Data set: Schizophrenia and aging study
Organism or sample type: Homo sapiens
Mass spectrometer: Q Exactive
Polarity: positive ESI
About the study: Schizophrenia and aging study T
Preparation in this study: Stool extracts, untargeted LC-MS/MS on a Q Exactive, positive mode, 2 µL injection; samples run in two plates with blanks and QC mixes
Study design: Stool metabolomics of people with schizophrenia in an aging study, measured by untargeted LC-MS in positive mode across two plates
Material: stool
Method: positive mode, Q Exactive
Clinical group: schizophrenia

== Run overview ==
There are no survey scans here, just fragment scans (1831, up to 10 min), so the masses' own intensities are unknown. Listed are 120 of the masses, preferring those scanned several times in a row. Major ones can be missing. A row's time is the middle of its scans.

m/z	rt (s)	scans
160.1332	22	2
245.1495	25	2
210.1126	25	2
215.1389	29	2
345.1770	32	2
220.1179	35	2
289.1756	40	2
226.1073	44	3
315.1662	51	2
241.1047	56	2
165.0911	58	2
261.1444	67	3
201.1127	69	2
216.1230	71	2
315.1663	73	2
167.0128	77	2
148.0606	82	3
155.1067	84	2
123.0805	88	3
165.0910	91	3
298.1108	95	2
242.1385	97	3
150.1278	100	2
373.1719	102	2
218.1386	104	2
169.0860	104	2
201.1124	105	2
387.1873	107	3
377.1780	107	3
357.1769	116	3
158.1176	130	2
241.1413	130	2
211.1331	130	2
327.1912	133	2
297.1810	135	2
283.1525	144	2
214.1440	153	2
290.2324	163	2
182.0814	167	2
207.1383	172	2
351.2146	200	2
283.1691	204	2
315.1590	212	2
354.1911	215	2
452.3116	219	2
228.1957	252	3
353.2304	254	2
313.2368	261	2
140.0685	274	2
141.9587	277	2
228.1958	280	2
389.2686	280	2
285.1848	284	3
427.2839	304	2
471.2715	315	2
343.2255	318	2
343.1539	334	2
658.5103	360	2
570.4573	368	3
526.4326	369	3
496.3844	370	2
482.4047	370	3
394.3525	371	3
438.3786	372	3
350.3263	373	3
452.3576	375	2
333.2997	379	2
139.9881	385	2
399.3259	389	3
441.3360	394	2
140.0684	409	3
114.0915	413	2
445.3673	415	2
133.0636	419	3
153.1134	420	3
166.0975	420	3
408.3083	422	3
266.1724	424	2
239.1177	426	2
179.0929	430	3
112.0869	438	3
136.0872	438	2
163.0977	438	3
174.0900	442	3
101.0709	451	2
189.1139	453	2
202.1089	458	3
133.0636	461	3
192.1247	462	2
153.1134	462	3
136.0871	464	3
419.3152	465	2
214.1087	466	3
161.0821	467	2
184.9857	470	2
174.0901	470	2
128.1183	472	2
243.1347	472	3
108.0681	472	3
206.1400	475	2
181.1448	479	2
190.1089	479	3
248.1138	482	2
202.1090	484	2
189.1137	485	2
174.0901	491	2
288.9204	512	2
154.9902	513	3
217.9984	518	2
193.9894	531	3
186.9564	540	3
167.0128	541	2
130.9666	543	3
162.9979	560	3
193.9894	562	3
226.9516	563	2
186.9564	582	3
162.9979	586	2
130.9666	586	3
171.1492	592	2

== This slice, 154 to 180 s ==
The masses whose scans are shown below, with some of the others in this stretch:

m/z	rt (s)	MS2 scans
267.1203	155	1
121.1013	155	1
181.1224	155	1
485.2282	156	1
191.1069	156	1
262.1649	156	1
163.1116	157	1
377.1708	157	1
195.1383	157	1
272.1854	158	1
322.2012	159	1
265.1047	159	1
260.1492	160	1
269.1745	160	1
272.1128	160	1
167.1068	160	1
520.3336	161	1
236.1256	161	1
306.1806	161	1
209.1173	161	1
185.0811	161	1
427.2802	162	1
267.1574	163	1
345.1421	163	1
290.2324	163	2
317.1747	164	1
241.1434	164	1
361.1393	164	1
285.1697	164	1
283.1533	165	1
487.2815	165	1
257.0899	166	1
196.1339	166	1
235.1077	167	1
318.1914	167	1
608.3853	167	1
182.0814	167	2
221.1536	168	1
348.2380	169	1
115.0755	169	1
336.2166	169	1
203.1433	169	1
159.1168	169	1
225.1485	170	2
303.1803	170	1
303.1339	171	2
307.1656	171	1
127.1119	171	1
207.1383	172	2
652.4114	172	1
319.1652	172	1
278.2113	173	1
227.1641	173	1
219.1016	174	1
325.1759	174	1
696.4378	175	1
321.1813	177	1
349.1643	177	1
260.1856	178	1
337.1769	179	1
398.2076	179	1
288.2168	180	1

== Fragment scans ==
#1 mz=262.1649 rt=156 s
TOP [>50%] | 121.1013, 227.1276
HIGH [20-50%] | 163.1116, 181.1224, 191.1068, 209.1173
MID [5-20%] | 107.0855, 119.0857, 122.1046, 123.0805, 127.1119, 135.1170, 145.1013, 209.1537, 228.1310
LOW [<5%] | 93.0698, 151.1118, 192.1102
Ion formula C12H24NO5+; adduct and structure open.
Peaks: 227.1276 C12H19O4+ loss of H2O + NH3 | 209.1173 C12H17O3+ loss of 2 H2O + NH3 | 191.1068 C12H15O2+ | 181.1224 C11H17O2+ | 163.1116 C11H15O+ | 151.1118 C10H15O+ | 145.1013 C11H13+ | 135.1170 C10H15+ | 127.1119 C8H15O+ | 123.0805 C8H11O+ | 121.1013 C9H13+ | 119.0857 C9H11+ | 107.0855 C8H11+ | 93.0698 C7H9+

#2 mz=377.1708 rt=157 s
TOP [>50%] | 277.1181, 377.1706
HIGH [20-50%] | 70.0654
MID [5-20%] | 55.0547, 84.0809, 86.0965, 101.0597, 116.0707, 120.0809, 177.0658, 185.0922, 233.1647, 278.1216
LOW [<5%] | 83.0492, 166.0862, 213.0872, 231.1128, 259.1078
Formula candidates: C19H25N2O6+ 0.72. The first would be C19H24N2O6 as [M+H]+. Assuming C19H25N2O6+: fragments: 277.1181 C14H17N2O4+, 233.1647 C14H21N2O+, 231.1128 C13H15N2O2+, 213.0872 C9H13N2O4+, 185.0922 C8H13N2O3+, 177.0658 C9H9N2O2+, 166.0862 C9H12NO2+, 120.0809 C8H10N+, 116.0707 C5H10NO2+, 101.0597 C5H9O2+, 86.0965 C5H12N+, 84.0809 C5H10N+, 83.0492 C5H7O+, 70.0654 C4H8N+, 55.0547 C4H7+.

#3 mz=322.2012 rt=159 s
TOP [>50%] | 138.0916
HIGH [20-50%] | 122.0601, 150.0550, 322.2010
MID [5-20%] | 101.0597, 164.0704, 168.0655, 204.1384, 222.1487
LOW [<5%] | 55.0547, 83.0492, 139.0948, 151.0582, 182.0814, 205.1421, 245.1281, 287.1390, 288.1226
Ion formula C18H28NO4+; adduct and structure open.
Peaks: 322.2010 precursor | 222.1487 C13H20NO2+ | 204.1384 C13H18NO+ | 168.0655 C8H10NO3+ | 164.0704 C9H10NO2+ | 150.0550 C8H8NO2+ | 138.0916 C8H12NO+ | 122.0601 C7H8NO+ | 101.0597 C5H9O2+ | 55.0547 C4H7+

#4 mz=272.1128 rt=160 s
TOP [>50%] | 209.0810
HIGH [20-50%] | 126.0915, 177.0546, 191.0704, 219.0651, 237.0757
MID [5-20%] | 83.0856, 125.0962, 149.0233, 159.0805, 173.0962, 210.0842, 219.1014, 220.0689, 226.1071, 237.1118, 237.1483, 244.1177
Ion formula C12H18NO6+; adduct and structure open.
Peaks: 244.1177 C11H18NO5+ loss of CO | 237.0757 C12H13O5+ loss of H2O + NH3 | 226.1071 C11H16NO4+ loss of CH2O2 | 219.0651 C12H11O4+ loss of 2 H2O + NH3 | 209.0810 C11H13O4+ loss of CH5NO2 | 191.0704 C11H11O3+ | 177.0546 C10H9O3+ | 159.0805 C11H11O+ | 149.0233 C8H5O3+ | 125.0962 C8H13O+ | 83.0856 C6H11+

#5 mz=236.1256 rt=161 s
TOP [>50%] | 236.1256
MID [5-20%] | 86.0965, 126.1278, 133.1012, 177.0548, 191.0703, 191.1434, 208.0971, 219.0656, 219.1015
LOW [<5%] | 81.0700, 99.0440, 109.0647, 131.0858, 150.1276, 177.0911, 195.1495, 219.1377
Ion formula C11H19NNaO3+; adduct and structure open. This ion alone may not settle the call.
Peaks: 236.1256 precursor | 177.0911 C11H13O2+ | 150.1276 C10H16N+ loss of CH3NaO3 | 133.1012 C10H13+ | 131.0858 C10H11+ | 126.1278 C8H16N+ | 109.0647 C7H9O+ | 99.0440 C5H7O2+ | 86.0965 C5H12N+ | 81.0700 C6H9+

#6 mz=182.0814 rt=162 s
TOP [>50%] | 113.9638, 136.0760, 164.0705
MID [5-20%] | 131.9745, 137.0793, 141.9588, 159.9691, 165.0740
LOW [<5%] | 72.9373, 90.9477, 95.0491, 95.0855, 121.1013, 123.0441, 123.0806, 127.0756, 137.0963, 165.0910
C9H12NO3+; most likely C9H11NO3 as [M+H]+. No structure assigned.
Peaks: 164.0705 C9H10NO2+ loss of H2O | 136.0760 C8H10NO+ loss of CH2O2

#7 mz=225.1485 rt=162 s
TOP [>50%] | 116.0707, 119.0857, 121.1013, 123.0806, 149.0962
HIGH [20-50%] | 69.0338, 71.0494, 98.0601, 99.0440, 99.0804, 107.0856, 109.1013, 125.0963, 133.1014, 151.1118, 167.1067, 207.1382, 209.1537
C13H21O3+; most likely C13H20O3 as [M+H]+. No structure assigned.
Peaks: 207.1382 C13H19O2+ loss of H2O | 167.1067 C10H15O2+ loss of C3H6O | 151.1118 C10H15O+ loss of C3H6O2 | 149.0962 C10H13O+ loss of C3H8O2 | 133.1014 C10H13+ loss of C3H8O3 | 125.0963 C8H13O+ | 123.0806 C8H11O+ | 121.1013 C9H13+ | 119.0857 C9H11+ | 109.1013 C8H13+ | 107.0856 C8H11+ | 99.0804 C6H11O+ | 99.0440 C5H7O2+ | 71.0494 C4H7O+ | 69.0338 C4H5O+

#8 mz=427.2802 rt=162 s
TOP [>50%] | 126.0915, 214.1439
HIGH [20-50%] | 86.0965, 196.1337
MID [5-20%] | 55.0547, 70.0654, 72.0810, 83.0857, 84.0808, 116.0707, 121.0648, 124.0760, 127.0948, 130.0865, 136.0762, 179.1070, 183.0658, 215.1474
Ion formula C22H39N2O6+; adduct and structure open.
Peaks: 214.1439 C11H20NO3+ | 196.1337 C11H18NO2+ | 183.0658 C9H11O4+ | 179.1070 C11H15O2+ | 136.0762 C8H10NO+ | 130.0865 C6H12NO2+ | 126.0915 C7H12NO+ | 124.0760 C7H10NO+ | 121.0648 C8H9O+ | 116.0707 C5H10NO2+ | 86.0965 C5H12N+ | 84.0808 C5H10N+ | 83.0857 C6H11+ | 72.0810 C4H10N+ | 70.0654 C4H8N+ | 55.0547 C4H7+

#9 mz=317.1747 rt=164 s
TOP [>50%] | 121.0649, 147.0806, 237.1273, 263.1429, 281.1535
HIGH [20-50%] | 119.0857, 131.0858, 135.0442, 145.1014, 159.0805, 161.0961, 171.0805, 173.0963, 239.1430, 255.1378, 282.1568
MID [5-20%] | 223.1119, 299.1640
C19H25O4+; most likely C19H24O4 as [M+H]+. No structure assigned. Class: Steroids and steroid derivatives.
Peaks: 299.1640 C19H23O3+ loss of H2O | 281.1535 C19H21O2+ loss of 2 H2O | 263.1429 C19H19O+ loss of 3 H2O | 255.1378 C17H19O2+ loss of C2H6O2 | 239.1430 C17H19O+ loss of C2H6O3 | 237.1273 C17H17O+ | 223.1119 C16H15O+ | 173.0963 C12H13O+ | 171.0805 C12H11O+ | 161.0961 C11H13O+ | 159.0805 C11H11O+ | 147.0806 C10H11O+ | 145.1014 C11H13+ | 135.0442 C8H7O2+ | 131.0858 C10H11+ | 121.0649 C8H9O+ | 119.0857 C9H11+

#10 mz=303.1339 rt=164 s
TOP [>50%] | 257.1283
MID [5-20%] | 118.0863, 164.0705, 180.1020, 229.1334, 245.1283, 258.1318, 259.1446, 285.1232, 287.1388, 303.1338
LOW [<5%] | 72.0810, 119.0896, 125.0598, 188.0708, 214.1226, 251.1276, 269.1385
C16H19N2O4+; most likely C16H18N2O4 as [M+H]+. No structure assigned.
Peaks: 303.1338 precursor | 285.1232 C16H17N2O3+ loss of H2O | 259.1446 C15H19N2O2+ loss of CO2 | 257.1283 C15H17N2O2+ loss of CH2O2 | 245.1283 C14H17N2O2+ loss of C2H2O2 | 229.1334 C14H17N2O+ loss of C2H2O3 | 180.1020 C10H14NO2+ | 164.0705 C9H10NO2+ | 118.0863 C5H12NO2+

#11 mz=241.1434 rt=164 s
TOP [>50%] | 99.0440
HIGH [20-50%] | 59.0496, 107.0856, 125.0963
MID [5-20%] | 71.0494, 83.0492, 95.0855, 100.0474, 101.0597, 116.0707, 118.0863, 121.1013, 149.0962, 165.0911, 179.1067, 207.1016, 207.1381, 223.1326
C13H21O4+; most likely C13H20O4 as [M+H]+. No structure assigned.
Possible structures for C13H20O4 [M+H]+ (probability): 6,6-dimethylundecane-2,5,7,10-tetrone, CC(=O)CCC(=O)C(C)(C)C(=O)CCC(C)=O (in silico), p=0.13 | tridecane-2,5,9,12-tetrone, CC(=O)CCC(=O)CCCC(=O)CCC(C)=O, p=0.08 | CC12CCC3(OO1)C(C)(C)CCC(=O)C3(C)O2, p=0.03 | none of these, p=0.76
Peaks: 223.1326 C13H19O3+ loss of H2O | 207.1016 C12H15O3+ | 179.1067 C11H15O2+ loss of C2H6O2 | 165.0911 C10H13O2+ loss of C3H8O2 | 149.0962 C10H13O+ loss of C3H8O3 | 125.0963 C8H13O+ | 121.1013 C9H13+ | 107.0856 C8H11+ | 101.0597 C5H9O2+ | 99.0440 C5H7O2+ | 95.0855 C7H11+ | 83.0492 C5H7O+ | 71.0494 C4H7O+ | 59.0496 C3H7O+

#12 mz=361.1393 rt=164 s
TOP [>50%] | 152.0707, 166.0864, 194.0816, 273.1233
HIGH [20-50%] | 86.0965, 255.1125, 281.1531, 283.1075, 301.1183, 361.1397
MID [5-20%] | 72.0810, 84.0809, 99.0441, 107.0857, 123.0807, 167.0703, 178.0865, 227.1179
Appears at about the same time as scan 9, and together they fit one molecule, C19H24O4, as [M+H]+ there and [M+2Na-H]+ here. Without that clue: C18H21N2O6+; most likely C18H20N2O6 as [M+H]+. No structure assigned.
Peaks: 361.1397 precursor | 301.1183 C16H17N2O4+ loss of C2H4O2 | 283.1075 C16H15N2O3+ loss of C2H6O3 | 273.1233 C15H17N2O3+ loss of C3H4O3 | 255.1125 C15H15N2O2+ | 227.1179 C14H15N2O+ | 194.0816 C10H12NO3+ | 178.0865 C10H12NO2+ | 167.0703 C9H11O3+ | 166.0864 C9H12NO2+ | 152.0707 C8H10NO2+ | 123.0807 C8H11O+ | 107.0857 C8H11+ | 99.0441 C5H7O2+ | 86.0965 C5H12N+ | 84.0809 C5H10N+ | 72.0810 C4H10N+

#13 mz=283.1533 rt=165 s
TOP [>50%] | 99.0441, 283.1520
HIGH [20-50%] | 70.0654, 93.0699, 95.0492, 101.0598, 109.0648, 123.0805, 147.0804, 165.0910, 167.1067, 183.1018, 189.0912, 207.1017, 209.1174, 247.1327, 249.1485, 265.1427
Precursor loses H2O to 265.1427, 2 H2O to 247.1327. Small ions: 167.1067 C10H15O2+, 165.0910 C10H13O2+, 123.0805 C8H11O+, 109.0648 C7H9O+, 101.0598 C5H9O2+, 99.0441 C5H7O2+, 95.0492 C6H7O+, 93.0699 C7H9+, 70.0654 C4H8N+.

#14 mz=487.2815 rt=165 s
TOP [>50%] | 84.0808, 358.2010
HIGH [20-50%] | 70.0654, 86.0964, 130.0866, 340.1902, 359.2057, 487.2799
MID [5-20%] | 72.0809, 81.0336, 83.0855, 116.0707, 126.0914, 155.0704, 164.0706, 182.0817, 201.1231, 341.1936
Small ions: 155.0704 C8H11O3+, 130.0866 C6H12NO2+, 126.0914 C7H12NO+, 116.0707 C5H10NO2+, 86.0964 C5H12N+, 84.0808 C5H10N+, 83.0855 C6H11+, 81.0336 C5H5O+, 72.0809 C4H10N+, 70.0654 C4H8N+.

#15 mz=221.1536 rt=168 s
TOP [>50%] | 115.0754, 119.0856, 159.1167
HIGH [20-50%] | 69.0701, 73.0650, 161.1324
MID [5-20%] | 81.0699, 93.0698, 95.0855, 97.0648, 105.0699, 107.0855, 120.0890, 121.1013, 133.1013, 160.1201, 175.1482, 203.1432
Ion formula C14H21O2+; adduct and structure open.
Peaks: 203.1432 C14H19O+ loss of H2O | 175.1482 C13H19+ loss of CH2O2 | 161.1324 C12H17+ loss of C2H4O2 | 159.1167 C12H15+ loss of C2H6O2 | 133.1013 C10H13+ loss of C4H8O2 | 121.1013 C9H13+ | 119.0856 C9H11+ | 115.0754 C6H11O2+ | 107.0855 C8H11+ | 105.0699 C8H9+ | 97.0648 C6H9O+ | 95.0855 C7H11+ | 93.0698 C7H9+ | 81.0699 C6H9+ | 73.0650 C4H9O+ | 69.0701 C5H9+

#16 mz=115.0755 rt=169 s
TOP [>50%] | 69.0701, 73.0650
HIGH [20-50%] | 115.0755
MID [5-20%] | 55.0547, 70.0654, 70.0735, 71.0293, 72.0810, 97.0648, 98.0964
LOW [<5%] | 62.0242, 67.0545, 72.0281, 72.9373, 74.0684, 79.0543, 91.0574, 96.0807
Precursor loses H2O to 97.0648, C2H2O to 73.0650, CH2O2 to 69.0701. Small ions: 97.0648 C6H9O+, 73.0650 C4H9O+, 70.0654 C4H8N+, 69.0701 C5H9+, 55.0547 C4H7+.

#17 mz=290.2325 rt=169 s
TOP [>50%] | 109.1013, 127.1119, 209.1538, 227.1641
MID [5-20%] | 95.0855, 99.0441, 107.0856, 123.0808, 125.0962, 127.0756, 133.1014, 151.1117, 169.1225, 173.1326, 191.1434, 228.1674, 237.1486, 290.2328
C15H32NO4+; most likely C15H28O4 as [M+NH4]+. No structure assigned.
Peaks: 290.2328 precursor | 227.1641 C13H23O3+ | 209.1538 C13H21O2+ | 191.1434 C13H19O+ | 173.1326 C13H17+ | 151.1117 C10H15O+ | 133.1014 C10H13+ | 127.1119 C8H15O+ | 127.0756 C7H11O2+ | 125.0962 C8H13O+ | 123.0808 C8H11O+ | 109.1013 C8H13+ | 107.0856 C8H11+ | 99.0441 C5H7O2+ | 95.0855 C7H11+

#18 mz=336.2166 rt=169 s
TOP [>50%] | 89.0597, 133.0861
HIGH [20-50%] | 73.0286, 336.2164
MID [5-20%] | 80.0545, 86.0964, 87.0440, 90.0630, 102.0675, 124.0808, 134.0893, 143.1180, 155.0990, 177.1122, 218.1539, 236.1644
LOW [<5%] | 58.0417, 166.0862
Ion formula C19H30NO4+; adduct and structure open.
Peaks: 336.2164 precursor | 236.1644 C14H22NO2+ | 218.1539 C14H20NO+ | 166.0862 C9H12NO2+ | 87.0440 C4H7O2+ | 86.0964 C5H12N+ | 73.0286 C3H5O2+

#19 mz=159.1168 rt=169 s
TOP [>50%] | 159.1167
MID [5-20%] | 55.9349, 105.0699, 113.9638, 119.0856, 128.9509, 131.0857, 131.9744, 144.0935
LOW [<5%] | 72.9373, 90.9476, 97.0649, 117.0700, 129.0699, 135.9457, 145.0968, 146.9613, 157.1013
Ion formula C12H15+; adduct and structure open. May be an in-source fragment.
Peaks: 159.1167 precursor | 144.0935 C11H12+• | 131.0857 C10H11+ loss of C2H4 | 129.0699 C10H9+ loss of C2H6 | 119.0856 C9H11+ loss of C3H4 | 117.0700 C9H9+ loss of C3H6 | 105.0699 C8H9+ loss of C4H6

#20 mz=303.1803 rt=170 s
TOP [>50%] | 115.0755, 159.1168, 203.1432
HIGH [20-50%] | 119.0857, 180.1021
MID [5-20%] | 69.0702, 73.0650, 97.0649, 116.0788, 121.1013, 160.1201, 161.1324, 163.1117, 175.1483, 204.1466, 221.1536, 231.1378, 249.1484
C15H27O6+; most likely C15H26O6 as [M+H]+. No structure assigned.
Peaks: 249.1484 C15H21O3+ loss of 3 H2O | 231.1378 C15H19O2+ | 221.1536 C14H21O2+ | 203.1432 C14H19O+ | 175.1483 C13H19+ | 163.1117 C11H15O+ | 161.1324 C12H17+ | 159.1168 C12H15+ | 121.1013 C9H13+ | 119.0857 C9H11+ | 115.0755 C6H11O2+ | 97.0649 C6H9O+ | 73.0650 C4H9O+ | 69.0702 C5H9+

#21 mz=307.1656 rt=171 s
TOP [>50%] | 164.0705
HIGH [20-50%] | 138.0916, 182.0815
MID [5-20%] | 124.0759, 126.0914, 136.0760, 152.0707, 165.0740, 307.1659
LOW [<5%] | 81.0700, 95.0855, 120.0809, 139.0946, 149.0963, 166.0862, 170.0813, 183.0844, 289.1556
Ion formula C16H23N2O4+; adduct and structure open.
Peaks: 307.1659 precursor | 182.0815 C9H12NO3+ | 164.0705 C9H10NO2+ | 152.0707 C8H10NO2+ | 138.0916 C8H12NO+ | 136.0760 C8H10NO+ | 126.0914 C7H12NO+ | 124.0759 C7H10NO+

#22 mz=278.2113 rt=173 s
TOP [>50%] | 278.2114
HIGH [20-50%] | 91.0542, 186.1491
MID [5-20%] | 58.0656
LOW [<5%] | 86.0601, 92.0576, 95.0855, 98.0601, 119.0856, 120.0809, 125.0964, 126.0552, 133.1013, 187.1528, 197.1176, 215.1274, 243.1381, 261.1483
C17H28NO2+; most likely C17H28NO2 as [M]+. No structure assigned.
Possible structures for C17H28NO2 [M]+ (probability): C[N+](C)(CCCCCCCC(=O)O)Cc1ccccc1 (in silico), p=0.24 | none of these, p=0.76
Peaks: 278.2114 precursor | 186.1491 C10H20NO2+ loss of C7H8 | 126.0552 C6H8NO2+ | 98.0601 C5H8NO+ | 91.0542 C7H7+ | 86.0601 C4H8NO+ | 58.0656 C3H8N+

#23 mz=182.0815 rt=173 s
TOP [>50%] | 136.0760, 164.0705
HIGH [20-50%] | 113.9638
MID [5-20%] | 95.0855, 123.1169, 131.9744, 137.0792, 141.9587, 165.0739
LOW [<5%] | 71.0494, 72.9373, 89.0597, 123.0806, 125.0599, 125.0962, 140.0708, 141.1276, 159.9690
C9H12NO3+; most likely C9H11NO3 as [M+H]+. No structure assigned.
Peaks: 164.0705 C9H10NO2+ loss of H2O | 136.0760 C8H10NO+ loss of CH2O2 | 95.0855 C7H11+ loss of C2HNO3

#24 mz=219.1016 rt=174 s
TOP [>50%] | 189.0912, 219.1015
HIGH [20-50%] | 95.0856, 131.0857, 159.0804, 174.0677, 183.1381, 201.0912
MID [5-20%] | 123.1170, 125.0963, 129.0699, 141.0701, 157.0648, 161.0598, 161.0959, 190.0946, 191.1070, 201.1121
Ion formula C13H15O3+; adduct and structure open.
Peaks: 219.1015 precursor | 201.0912 C13H13O2+ loss of H2O | 191.1070 C12H15O2+ loss of CO | 189.0912 C12H13O2+ loss of CH2O | 174.0677 C11H10O2+• | 161.0959 C11H13O+ loss of C2H2O2 | 161.0598 C10H9O2+ loss of C3H6O | 159.0804 C11H11O+ loss of C2H4O2 | 157.0648 C11H9O+ loss of C2H6O2 | 141.0701 C11H9+ loss of C2H6O3 | 131.0857 C10H11+ loss of C3H4O3 | 129.0699 C10H9+ loss of C3H6O3 | 95.0856 C7H11+

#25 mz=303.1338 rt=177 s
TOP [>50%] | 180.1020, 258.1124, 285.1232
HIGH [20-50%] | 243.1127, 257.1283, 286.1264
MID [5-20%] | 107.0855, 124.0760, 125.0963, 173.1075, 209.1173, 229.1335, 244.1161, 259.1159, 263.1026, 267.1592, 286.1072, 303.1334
Ion formula C16H19N2O4+; adduct and structure open.
Peaks: 303.1334 precursor | 286.1072 C16H16NO4+ loss of NH3 | 285.1232 C16H17N2O3+ loss of H2O | 263.1026 C13H15N2O4+ loss of C3H4 | 258.1124 C15H16NO3+ loss of CH3NO | 257.1283 C15H17N2O2+ loss of CH2O2 | 243.1127 C14H15N2O2+ loss of C2H4O2 | 229.1335 C14H17N2O+ loss of C2H2O3 | 209.1173 C12H17O3+ loss of C4H2N2O | 180.1020 C10H14NO2+ | 173.1075 C11H13N2+ | 125.0963 C8H13O+ | 124.0760 C7H10NO+ | 107.0855 C8H11+

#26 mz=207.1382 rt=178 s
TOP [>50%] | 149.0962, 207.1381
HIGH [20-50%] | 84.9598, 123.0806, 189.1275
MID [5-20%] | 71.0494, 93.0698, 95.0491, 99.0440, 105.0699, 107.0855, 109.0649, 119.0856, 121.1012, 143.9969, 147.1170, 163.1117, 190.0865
This mass peaks at the same time as that of scan 7, and the two masses fit one molecule, C13H20O3, as [M+H]+ there and [M+H-H2O]+ here. So this ion is probably C13H19O2+.
Peaks: 207.1381 precursor | 189.1275 C13H17O+ loss of H2O | 163.1117 C11H15O+ loss of C2H4O | 149.0962 C10H13O+ loss of C3H6O | 147.1170 C11H15+ loss of C2H4O2 | 123.0806 C8H11O+ loss of C5H8O | 121.1012 C9H13+ loss of C4H6O2 | 119.0856 C9H11+ loss of C4H8O2 | 109.0649 C7H9O+ loss of C6H10O | 107.0855 C8H11+ | 105.0699 C8H9+ | 99.0440 C5H7O2+ | 95.0491 C6H7O+ | 93.0698 C7H9+ | 71.0494 C4H7O+

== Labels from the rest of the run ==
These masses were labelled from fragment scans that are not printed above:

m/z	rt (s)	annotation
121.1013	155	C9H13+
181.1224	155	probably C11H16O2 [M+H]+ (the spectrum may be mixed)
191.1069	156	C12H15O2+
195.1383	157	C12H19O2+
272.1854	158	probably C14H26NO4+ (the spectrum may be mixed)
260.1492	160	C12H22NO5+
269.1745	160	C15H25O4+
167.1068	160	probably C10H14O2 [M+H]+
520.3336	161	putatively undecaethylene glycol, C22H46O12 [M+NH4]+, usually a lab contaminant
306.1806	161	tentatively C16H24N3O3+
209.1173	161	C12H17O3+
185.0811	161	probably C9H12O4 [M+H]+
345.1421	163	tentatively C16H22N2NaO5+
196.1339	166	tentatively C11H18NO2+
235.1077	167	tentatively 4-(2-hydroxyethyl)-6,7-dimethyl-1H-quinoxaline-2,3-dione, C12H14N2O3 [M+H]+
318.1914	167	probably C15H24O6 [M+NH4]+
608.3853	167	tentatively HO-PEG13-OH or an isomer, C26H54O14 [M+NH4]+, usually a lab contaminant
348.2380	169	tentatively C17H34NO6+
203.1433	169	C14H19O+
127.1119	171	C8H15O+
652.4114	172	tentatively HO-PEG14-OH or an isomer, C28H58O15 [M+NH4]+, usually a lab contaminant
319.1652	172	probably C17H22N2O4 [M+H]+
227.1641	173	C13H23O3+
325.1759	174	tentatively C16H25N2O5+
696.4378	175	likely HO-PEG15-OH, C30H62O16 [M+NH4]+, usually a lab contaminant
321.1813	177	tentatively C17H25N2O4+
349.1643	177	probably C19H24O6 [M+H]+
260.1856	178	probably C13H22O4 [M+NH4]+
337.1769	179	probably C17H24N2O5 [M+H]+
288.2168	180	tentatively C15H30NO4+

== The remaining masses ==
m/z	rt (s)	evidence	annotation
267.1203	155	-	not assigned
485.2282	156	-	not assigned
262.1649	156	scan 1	C12H24NO5+
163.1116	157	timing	probably [M+H-H2O]+ of the molecule that gives 181.1224 (C11H16O2)
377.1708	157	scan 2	not assigned
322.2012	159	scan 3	C18H28NO4+
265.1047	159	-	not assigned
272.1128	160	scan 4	C12H18NO6+
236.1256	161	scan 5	probably C11H19NNaO3+
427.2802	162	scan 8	C22H39N2O6+
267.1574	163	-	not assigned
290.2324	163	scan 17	probably C15H28O4 [M+NH4]+
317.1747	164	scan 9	probably C19H24O4 [M+H]+
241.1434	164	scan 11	probably C13H20O4 [M+H]+
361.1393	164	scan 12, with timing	probably C18H20N2O6 [M+H]+, though it may just be [M+2Na-H]+ of the molecule that gives 317.1747 (C19H24O4)
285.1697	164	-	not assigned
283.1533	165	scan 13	not assigned
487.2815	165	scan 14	not assigned
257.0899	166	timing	probably [M+Na]+ of the molecule that gives 235.1077 (C12H14N2O3)
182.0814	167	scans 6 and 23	probably C9H11NO3 [M+H]+
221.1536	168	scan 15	C14H21O2+
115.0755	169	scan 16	not assigned
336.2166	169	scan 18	C19H30NO4+
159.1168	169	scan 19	probably C12H15+
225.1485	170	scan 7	probably C13H20O3 [M+H]+
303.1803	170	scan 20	probably C15H26O6 [M+H]+
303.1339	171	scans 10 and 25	probably C16H18N2O4 [M+H]+
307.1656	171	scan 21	C16H23N2O4+
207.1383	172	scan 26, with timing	probably [M+H-H2O]+ of the molecule that gives 225.1485 (C13H20O3)
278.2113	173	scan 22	probably C17H28NO2 [M]+
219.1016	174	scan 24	C13H15O3+
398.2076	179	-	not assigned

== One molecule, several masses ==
- At 155 s, 2 masses probably come from one molecule, C11H16O2: 181.1224 [M+H]+ and 163.1116 [M+H-H2O]+.
- At 167 s, 2 masses probably come from one molecule, tentatively 4-(2-hydroxyethyl)-6,7-dimethyl-1H-quinoxaline-2,3-dione (C12H14N2O3): 235.1077 [M+H]+ and 257.0899 [M+Na]+.
- At 170 s, 2 masses probably come from one molecule, C13H20O3: 225.1485 [M+H]+ and 207.1383 [M+H-H2O]+.